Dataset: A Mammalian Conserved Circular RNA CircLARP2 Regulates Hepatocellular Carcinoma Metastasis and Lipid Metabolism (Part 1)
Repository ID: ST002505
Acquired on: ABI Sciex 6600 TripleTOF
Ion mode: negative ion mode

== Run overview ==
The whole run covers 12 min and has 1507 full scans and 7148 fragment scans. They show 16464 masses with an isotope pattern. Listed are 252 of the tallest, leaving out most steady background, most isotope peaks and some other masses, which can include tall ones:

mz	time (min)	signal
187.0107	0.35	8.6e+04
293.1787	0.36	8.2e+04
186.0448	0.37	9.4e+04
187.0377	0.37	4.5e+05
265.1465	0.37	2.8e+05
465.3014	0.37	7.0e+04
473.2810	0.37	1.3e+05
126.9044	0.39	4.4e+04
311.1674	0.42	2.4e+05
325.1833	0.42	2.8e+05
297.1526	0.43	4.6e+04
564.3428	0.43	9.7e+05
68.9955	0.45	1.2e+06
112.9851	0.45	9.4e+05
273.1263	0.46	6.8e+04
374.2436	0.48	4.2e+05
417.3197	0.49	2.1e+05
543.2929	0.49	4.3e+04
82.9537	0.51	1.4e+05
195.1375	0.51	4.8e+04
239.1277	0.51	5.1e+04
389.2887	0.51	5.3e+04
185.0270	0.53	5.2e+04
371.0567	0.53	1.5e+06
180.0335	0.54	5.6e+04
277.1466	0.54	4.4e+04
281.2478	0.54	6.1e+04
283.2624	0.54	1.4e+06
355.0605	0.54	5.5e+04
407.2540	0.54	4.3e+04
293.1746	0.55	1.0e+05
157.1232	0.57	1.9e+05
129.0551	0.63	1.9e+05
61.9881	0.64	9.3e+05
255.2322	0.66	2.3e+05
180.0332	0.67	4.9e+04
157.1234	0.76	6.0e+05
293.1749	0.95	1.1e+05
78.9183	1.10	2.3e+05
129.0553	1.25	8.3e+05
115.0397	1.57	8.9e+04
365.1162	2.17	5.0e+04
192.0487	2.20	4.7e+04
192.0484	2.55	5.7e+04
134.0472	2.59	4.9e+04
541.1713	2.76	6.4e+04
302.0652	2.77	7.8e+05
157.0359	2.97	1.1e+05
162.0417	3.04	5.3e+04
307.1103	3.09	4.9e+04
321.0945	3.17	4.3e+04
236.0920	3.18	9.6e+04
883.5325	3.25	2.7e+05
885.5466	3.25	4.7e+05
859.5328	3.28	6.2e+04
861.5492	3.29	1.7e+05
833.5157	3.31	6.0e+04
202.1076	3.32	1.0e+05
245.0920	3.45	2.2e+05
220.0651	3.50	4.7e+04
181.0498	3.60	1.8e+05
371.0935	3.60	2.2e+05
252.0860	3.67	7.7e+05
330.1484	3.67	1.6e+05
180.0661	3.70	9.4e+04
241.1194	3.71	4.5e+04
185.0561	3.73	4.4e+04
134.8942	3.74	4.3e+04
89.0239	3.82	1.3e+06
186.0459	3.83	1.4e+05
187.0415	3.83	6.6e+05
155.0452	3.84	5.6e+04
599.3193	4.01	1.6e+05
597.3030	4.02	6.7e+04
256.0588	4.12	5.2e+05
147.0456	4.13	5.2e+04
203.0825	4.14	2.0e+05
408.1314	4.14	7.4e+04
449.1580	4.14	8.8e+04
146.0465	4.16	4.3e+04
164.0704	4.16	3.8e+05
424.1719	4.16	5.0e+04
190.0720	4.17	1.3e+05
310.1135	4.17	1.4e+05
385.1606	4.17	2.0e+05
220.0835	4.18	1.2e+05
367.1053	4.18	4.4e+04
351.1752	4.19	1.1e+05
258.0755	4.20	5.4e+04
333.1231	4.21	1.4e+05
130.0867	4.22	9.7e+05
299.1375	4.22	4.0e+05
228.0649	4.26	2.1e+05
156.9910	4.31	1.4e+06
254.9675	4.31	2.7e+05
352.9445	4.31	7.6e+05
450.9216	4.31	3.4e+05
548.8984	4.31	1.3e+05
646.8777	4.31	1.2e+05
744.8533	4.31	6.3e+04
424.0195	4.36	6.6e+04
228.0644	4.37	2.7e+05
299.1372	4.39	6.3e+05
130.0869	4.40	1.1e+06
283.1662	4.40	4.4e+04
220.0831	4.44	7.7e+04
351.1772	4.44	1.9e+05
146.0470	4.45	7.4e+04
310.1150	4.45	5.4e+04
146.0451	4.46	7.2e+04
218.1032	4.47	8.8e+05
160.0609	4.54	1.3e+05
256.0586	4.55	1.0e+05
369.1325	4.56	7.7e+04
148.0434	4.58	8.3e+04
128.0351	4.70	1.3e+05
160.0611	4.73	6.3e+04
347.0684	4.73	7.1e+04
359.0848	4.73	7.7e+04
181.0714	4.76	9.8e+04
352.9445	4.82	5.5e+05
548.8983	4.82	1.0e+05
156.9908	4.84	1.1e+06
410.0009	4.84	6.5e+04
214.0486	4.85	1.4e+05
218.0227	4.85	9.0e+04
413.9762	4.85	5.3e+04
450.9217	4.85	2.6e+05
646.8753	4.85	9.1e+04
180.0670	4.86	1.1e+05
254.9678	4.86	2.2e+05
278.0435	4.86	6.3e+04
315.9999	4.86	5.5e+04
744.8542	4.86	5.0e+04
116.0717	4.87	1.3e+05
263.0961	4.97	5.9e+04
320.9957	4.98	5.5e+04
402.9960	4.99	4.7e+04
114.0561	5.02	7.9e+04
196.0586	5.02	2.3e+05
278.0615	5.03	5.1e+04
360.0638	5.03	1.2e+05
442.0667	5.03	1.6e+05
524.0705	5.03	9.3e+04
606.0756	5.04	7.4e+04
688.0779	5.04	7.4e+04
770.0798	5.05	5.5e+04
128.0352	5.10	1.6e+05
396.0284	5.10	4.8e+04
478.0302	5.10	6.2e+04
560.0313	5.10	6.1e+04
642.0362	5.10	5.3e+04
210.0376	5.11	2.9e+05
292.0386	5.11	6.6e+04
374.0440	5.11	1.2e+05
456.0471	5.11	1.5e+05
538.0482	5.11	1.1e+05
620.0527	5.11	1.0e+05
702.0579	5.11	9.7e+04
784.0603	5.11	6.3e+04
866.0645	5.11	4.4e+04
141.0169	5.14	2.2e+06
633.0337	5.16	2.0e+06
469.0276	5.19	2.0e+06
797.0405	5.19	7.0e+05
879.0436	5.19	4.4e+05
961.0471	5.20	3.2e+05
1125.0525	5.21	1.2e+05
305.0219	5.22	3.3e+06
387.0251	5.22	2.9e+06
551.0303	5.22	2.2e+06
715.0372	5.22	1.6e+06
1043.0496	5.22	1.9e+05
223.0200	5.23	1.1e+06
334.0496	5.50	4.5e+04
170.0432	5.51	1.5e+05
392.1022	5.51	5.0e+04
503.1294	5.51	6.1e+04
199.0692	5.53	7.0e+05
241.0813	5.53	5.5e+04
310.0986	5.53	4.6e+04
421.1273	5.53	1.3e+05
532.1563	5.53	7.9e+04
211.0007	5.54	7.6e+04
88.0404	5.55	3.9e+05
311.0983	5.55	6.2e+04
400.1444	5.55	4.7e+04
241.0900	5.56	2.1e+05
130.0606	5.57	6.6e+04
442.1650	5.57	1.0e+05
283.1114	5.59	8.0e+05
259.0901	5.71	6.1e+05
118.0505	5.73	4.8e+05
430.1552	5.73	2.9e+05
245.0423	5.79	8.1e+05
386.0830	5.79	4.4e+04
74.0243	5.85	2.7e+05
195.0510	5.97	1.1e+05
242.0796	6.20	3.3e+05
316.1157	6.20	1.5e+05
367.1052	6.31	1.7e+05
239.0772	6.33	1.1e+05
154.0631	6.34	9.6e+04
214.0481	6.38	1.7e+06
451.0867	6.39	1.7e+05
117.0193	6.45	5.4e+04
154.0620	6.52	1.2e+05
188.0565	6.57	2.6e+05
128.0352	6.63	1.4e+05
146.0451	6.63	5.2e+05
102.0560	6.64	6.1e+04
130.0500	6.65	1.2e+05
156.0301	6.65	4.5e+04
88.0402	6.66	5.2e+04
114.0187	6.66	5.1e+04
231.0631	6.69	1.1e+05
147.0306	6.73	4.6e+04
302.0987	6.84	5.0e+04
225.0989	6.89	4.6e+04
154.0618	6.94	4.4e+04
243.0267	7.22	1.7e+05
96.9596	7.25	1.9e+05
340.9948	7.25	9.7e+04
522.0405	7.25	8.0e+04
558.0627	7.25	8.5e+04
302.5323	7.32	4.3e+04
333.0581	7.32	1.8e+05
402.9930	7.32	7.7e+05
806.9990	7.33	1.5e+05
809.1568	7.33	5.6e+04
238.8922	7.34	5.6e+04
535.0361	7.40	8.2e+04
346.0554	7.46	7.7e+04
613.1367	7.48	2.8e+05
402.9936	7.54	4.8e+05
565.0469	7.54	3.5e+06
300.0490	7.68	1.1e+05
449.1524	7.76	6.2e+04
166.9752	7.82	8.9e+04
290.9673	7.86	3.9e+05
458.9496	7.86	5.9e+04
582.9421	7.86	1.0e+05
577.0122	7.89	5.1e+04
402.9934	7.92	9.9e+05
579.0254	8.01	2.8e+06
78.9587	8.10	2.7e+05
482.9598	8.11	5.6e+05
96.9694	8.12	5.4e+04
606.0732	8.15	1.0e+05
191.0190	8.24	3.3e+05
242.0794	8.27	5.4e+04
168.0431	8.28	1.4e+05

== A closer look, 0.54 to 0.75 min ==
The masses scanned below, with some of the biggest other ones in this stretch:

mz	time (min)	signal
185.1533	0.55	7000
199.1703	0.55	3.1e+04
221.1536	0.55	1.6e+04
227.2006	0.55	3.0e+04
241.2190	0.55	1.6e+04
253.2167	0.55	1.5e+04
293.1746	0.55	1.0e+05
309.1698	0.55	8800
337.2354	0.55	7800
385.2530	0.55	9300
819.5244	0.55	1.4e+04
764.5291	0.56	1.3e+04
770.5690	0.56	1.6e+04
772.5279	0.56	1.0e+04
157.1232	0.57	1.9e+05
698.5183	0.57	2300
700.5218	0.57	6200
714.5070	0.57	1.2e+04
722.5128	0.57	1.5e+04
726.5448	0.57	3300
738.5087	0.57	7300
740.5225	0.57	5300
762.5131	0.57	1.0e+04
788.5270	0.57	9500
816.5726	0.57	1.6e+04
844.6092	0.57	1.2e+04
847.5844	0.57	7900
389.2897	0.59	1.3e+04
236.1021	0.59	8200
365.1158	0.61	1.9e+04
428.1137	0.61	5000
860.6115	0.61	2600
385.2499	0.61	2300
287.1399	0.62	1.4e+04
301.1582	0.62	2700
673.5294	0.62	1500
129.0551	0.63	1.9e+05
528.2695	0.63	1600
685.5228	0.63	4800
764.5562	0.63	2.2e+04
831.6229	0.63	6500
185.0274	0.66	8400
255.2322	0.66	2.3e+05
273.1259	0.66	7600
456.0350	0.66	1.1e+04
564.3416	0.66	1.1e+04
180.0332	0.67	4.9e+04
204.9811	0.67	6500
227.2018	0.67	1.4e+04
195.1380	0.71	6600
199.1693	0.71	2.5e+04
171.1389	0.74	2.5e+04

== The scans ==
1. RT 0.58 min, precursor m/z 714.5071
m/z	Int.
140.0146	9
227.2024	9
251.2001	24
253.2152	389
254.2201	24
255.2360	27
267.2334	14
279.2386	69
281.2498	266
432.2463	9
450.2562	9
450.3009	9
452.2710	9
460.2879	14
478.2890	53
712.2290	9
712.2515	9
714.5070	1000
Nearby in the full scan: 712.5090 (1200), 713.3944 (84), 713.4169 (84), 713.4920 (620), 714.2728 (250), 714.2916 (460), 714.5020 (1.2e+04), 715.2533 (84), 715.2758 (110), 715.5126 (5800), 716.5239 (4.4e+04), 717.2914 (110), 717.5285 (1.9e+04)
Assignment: Composition C39H73NO8P-; not identified further.
Annotated peaks: 251.2001 C16H27O2-; 253.2152 C16H29O2-; 281.2498 C18H33O2-; 478.2890 C23H45NO7P-; 714.5070 C39H73NO8P- precursor

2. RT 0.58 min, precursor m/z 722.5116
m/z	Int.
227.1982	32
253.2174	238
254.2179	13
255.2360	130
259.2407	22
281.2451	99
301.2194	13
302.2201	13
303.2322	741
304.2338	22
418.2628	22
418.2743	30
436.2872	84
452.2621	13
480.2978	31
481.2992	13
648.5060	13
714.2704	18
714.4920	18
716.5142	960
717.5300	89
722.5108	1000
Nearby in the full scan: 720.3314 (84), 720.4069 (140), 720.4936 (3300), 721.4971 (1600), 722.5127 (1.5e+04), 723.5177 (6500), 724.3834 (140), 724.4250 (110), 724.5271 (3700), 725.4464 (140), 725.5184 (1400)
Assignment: Composition C41H73NO7P-; not identified further.

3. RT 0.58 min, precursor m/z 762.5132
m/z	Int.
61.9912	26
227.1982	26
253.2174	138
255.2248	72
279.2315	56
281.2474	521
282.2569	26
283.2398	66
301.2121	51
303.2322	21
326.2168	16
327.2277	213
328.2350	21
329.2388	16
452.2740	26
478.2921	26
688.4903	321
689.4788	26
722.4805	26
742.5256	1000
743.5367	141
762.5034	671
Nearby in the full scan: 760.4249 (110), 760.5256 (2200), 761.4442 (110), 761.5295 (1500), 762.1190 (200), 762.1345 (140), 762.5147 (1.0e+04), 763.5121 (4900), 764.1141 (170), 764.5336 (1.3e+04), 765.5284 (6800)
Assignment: Composition C43H73NO8P-; not identified further. This scan alone may not settle the call.

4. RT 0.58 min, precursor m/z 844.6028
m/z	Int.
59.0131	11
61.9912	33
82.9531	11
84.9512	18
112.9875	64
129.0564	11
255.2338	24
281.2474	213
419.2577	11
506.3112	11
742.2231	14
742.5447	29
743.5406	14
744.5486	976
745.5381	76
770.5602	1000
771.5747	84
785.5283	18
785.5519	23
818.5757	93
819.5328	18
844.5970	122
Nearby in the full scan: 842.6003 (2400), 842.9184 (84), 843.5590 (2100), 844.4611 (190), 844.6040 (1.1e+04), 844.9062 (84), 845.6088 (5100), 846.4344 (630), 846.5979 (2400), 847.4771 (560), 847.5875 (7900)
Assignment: PC 18:1_18:1, C44H84NO8P, [M+CH3COO]-; phosphatidylcholine by its class-specific fragments. Chain lengths come from the fragments; sn-positions and double-bond positions are open.
Annotated peaks: 112.9875 C4HO4-; 281.2474 C18H33O2-; 745.5381 C41H78O9P-; 844.5970 C46H87NO10P- precursor

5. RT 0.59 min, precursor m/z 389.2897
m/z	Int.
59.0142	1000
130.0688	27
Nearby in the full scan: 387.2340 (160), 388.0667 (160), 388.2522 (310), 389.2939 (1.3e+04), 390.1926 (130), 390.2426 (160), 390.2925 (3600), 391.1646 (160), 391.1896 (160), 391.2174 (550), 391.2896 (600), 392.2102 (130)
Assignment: Ion formula probably C21H41O6-. This scan alone may not settle the call.
Annotated peaks: 59.0142 C2H3O2-

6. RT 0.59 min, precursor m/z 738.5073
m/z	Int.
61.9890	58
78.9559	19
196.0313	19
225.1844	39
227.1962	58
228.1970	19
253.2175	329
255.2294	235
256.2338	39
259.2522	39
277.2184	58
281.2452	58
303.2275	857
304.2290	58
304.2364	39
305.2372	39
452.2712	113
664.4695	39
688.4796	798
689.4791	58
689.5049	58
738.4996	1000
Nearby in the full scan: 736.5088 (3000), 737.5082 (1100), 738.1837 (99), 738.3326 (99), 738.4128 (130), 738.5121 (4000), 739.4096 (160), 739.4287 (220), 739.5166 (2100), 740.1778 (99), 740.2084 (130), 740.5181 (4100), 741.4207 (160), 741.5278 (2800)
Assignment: C41H73NO8P-; most likely C41H74NO8P as [M-H]-. No structure assigned. Class: Glycerophospholipids.
Annotated peaks: 225.1844 C14H25O2-; 253.2175 C16H29O2-; 277.2184 C18H29O2-; 664.4695 C38H67NO6P-; 738.4996 C41H73NO8P- precursor

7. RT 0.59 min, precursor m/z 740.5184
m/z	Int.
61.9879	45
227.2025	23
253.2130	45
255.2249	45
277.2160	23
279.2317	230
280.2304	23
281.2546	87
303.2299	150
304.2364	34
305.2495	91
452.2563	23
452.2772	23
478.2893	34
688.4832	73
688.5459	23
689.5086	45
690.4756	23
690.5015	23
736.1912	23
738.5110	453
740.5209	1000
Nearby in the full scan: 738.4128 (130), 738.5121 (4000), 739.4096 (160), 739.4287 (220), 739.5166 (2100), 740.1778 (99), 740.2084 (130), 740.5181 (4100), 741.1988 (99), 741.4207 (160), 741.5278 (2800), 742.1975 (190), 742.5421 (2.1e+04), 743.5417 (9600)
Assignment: Composition C41H75NO8P-; not identified further. Class: Glycerophospholipids. This scan alone may not settle the call.
Annotated peaks: 227.2025 C14H27O2-; 277.2160 C18H29O2-; 279.2317 C18H31O2-; 280.2304 C17H30NO2-; 303.2299 C20H31O2-; 305.2495 C20H33O2-; 452.2563 C24H39NO5P-; 452.2772 C21H43NO7P-; 478.2893 C23H45NO7P-; 740.5209 C41H75NO8P- precursor

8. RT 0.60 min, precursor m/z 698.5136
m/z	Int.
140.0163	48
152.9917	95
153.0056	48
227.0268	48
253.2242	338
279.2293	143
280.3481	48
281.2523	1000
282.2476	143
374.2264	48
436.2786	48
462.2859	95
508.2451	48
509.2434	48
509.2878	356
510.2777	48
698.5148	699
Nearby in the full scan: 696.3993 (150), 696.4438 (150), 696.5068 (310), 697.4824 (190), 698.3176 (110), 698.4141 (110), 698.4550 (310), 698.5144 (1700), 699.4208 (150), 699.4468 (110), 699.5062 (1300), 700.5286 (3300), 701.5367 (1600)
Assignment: Ion formula probably C39H73NO7P-. Some main peaks are unassigned, so the spectrum may be mixed.

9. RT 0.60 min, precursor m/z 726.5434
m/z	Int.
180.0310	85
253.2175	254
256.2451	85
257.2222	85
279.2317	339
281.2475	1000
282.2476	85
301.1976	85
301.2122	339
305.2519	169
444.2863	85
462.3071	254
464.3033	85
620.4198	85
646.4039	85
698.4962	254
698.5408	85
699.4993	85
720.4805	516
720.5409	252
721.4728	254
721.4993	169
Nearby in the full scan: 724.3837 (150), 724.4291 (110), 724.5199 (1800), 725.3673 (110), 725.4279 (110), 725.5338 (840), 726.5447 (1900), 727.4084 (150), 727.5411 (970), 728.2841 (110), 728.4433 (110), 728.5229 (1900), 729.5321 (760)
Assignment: Probably PE O-36:3, C41H78NO7P, as [M-H]-.
Annotated peaks: 180.0310 C8H6NO4-; 253.2175 C16H29O2-; 279.2317 C18H31O2-; 281.2475 C18H33O2-; 301.1976 C23H25-; 444.2863 C23H43NO5P-

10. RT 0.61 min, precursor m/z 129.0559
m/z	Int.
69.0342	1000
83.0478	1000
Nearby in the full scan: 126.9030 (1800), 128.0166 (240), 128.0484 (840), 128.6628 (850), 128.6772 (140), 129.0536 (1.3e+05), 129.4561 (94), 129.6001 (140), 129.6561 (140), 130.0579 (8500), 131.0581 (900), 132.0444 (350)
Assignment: Composition C6H9O3-; not identified further.
Annotated peaks: 69.0342 C4H5O-

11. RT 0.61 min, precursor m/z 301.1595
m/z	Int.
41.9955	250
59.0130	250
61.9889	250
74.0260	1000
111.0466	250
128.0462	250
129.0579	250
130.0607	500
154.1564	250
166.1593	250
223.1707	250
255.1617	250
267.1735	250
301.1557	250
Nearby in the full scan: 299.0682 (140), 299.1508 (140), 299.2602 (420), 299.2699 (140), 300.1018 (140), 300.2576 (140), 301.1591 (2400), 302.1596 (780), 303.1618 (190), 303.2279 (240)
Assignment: Losses from the precursor: H2S to 267.1735. By mass alone: 111.0466 C6H7O2-, 74.0260 C2H4NO2-, 59.0130 C2H3O2-. Commonly read as 74.0260 (glycinate), though other structures fit.

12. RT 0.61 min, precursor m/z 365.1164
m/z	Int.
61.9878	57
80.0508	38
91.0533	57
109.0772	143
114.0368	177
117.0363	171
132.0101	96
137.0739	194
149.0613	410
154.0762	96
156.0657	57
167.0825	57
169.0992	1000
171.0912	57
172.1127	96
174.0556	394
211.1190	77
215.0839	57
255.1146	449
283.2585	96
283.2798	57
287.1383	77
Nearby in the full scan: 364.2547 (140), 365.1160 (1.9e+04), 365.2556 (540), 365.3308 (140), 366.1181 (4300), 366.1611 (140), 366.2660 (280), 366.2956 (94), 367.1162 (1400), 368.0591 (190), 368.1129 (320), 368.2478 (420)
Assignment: Candidate ion formulas, none certain: C17H21N2O5S- 0.36.

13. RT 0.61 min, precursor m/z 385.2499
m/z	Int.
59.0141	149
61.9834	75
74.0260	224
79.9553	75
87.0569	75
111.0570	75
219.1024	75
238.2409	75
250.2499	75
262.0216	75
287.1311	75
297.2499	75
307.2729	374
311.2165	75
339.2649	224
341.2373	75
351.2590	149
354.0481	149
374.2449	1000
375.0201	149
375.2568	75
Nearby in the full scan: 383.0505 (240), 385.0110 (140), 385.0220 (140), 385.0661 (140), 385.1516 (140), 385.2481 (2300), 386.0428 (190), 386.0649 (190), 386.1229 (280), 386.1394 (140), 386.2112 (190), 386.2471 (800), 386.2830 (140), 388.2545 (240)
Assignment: Composition C20H37N2O3S-; not identified further. This scan alone may not settle the call. Some main peaks are unassigned, so the spectrum may be mixed.

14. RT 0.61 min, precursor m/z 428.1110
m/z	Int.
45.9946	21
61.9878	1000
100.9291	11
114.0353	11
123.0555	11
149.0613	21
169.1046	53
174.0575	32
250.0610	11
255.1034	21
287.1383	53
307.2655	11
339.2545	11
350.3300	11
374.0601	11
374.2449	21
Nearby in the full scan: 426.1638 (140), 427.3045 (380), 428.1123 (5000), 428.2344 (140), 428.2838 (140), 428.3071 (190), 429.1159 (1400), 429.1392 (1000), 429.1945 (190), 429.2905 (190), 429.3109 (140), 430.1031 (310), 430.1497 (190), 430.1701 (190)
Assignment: Candidate ion formulas, none certain: C21H22N3O3S2- 0.25.

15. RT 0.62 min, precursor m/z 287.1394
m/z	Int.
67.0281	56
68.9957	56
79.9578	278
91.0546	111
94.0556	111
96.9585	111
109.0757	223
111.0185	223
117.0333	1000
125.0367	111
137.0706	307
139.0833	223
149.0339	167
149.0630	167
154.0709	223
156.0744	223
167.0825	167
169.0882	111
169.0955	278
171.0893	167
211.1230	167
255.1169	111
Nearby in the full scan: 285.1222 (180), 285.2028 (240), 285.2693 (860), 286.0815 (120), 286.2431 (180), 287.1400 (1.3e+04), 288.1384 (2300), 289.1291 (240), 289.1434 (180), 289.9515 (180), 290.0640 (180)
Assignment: Ion formula probably C16H19N2O3-.
Annotated peaks: 91.0546 C7H7-; 109.0757 C6H9N2-; 111.0185 C4H3N2O2-; 117.0333 C8H5O-; 125.0367 C5H5N2O2-; 137.0706 C7H9N2O-; 149.0339 C7H5N2O2-; 167.0825 C8H11N2O2-; 169.0882 C9H13O3-; 211.1230 C14H15N2-

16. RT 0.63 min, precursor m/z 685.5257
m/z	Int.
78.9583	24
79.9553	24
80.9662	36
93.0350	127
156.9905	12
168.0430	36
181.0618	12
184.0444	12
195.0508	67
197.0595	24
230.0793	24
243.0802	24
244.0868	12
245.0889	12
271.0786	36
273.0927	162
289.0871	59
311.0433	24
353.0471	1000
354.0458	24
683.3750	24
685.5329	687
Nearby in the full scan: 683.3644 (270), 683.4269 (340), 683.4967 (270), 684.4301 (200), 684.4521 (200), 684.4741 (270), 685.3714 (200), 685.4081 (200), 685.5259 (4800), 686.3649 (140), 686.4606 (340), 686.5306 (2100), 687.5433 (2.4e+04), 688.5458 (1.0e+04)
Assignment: Ion formula probably C38H74N2O6P-. This scan alone may not settle the call.

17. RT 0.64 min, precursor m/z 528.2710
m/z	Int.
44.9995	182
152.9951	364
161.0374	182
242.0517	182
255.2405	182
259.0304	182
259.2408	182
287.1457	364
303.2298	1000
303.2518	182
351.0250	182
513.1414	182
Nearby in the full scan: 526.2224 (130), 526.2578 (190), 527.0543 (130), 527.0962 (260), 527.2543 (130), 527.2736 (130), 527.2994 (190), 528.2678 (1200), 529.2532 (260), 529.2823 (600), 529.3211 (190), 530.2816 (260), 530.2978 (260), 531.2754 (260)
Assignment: C26H43NO8P-; most likely C26H44NO8P as [M-H]-. No structure assigned. Class: Glycerophospholipids. This scan alone may not settle the call.
Possible structures for C26H44NO8P [M-H]- (probability): 0.09 CCCCCC=CCC=CCC=CCC=CCCCC(=O)OC(COC=O)COP(=O)(O)OCCN (in silico); 0.04 CCCCCC=CCC=CCC=CCC=CCCCC(=O)OCC(COP(=O)(O)OCCN)OC=O (in silico); 0.87 not listed
Annotated peaks: 44.9995 CHO2-; 152.9951 C3H6O5P-; 161.0374 C6H10O3P-; 259.2408 C19H31-; 287.1457 C21H19O-; 303.2298 C20H31O2-; 303.2518 C17H35O4-

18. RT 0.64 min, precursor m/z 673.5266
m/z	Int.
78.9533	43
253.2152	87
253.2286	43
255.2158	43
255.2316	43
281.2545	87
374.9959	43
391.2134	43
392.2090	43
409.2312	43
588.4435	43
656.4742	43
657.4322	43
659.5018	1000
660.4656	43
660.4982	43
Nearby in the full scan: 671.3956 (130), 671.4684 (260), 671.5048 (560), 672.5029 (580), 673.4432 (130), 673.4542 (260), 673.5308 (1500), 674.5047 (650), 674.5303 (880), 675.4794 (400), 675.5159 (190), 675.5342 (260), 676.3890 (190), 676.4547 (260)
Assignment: Composition C37H74N2O6P-; not identified further. This scan alone may not settle the call.

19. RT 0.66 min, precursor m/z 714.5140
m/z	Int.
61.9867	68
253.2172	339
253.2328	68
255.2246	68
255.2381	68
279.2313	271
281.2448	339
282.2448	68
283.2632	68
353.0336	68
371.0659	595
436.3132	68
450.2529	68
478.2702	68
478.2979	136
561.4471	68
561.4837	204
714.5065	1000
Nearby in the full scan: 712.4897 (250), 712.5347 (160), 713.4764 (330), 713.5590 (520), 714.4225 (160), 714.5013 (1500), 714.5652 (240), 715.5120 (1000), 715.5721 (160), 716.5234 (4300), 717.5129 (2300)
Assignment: Ion formula probably C39H73NO8P-.
Annotated peaks: 253.2172 C16H29O2-; 279.2313 C18H31O2-; 282.2448 C17H32NO2-; 283.2632 C18H35O2-; 478.2979 C23H45NO7P-; 714.5065 C39H73NO8P- precursor

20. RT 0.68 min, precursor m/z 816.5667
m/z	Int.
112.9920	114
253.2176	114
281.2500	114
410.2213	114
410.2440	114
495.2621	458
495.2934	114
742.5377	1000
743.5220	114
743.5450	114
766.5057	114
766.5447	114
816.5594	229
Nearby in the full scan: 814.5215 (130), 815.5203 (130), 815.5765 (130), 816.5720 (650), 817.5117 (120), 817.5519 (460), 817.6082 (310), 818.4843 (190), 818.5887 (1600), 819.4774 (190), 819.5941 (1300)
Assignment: Tentatively the lipid PC 34:2 (C42H80NO8P, [M+CH3COO]-). This scan alone may not settle the call.
Annotated peaks: 253.2176 C16H29O2-; 281.2500 C18H33O2-; 742.5377 C41H77NO8P-; 743.5220 C41H76O9P-

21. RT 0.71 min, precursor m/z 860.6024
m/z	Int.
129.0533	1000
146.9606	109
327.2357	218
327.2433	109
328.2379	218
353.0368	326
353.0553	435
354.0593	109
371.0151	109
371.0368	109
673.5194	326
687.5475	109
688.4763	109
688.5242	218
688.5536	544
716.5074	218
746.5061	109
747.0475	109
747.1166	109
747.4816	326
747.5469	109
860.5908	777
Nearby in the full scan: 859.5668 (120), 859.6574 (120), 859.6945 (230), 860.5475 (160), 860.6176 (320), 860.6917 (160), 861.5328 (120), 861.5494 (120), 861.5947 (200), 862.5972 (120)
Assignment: Ion formula probably C46H87NO11P-.

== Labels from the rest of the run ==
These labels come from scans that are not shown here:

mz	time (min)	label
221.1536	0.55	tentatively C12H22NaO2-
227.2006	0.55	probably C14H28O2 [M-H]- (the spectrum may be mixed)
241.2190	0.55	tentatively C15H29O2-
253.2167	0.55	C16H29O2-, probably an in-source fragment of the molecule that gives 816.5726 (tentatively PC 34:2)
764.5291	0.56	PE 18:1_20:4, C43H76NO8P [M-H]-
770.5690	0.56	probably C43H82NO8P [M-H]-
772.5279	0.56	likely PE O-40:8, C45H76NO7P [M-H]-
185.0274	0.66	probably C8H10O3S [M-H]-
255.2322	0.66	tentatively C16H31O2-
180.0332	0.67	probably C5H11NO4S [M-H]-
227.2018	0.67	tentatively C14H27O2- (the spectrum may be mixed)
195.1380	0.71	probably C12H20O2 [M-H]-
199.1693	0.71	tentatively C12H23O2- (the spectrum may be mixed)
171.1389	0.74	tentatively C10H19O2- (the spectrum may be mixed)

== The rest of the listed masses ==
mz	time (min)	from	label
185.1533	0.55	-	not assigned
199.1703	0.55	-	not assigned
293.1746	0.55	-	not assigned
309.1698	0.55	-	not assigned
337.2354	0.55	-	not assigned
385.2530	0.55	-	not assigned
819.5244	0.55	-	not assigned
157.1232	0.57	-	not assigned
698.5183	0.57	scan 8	tentatively C39H73NO7P- (the spectrum may be mixed)
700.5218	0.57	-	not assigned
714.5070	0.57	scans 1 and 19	C39H73NO8P-
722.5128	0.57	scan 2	probably C41H73NO7P-
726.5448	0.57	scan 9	likely PE O-36:3, C41H78NO7P [M-H]-
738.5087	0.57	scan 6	probably C41H74NO8P [M-H]-
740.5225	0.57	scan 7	probably C41H75NO8P-
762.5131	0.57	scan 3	probably C43H73NO8P-
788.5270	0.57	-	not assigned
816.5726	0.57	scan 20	tentatively PC 34:2, C42H80NO8P [M+CH3COO]-
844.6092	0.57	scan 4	PC 18:1_18:1, C44H84NO8P [M+CH3COO]-
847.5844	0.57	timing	probably [M+NO3]- of the molecule that gives 844.6092 (PC 18:1_18:1)
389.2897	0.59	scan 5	tentatively C21H41O6-
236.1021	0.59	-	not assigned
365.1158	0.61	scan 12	not assigned
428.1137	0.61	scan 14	not assigned
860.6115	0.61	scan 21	tentatively C46H87NO11P-
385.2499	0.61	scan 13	probably C20H37N2O3S- (the spectrum may be mixed)
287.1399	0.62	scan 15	tentatively C16H19N2O3-
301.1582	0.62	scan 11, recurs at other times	not assigned (perhaps background, or a peak's tail)
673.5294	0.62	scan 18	probably C37H74N2O6P-
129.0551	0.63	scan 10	C6H9O3-
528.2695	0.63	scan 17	probably C26H44NO8P [M-H]-
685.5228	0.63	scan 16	tentatively C38H74N2O6P-
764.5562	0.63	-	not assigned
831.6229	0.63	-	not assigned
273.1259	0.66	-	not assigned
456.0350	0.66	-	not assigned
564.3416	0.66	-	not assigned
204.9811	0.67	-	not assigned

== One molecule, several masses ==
- At 0.57 min, 2 masses probably come from one molecule, PC 18:1_18:1 (C44H84NO8P): 844.6092 [M+CH3COO]- and 847.5844 [M+NO3]-.
- At 0.57 min, 2 masses probably come from one molecule, tentatively PC 34:2 (C42H80NO8P): 816.5726 [M+CH3COO]- and 253.2167 fragment.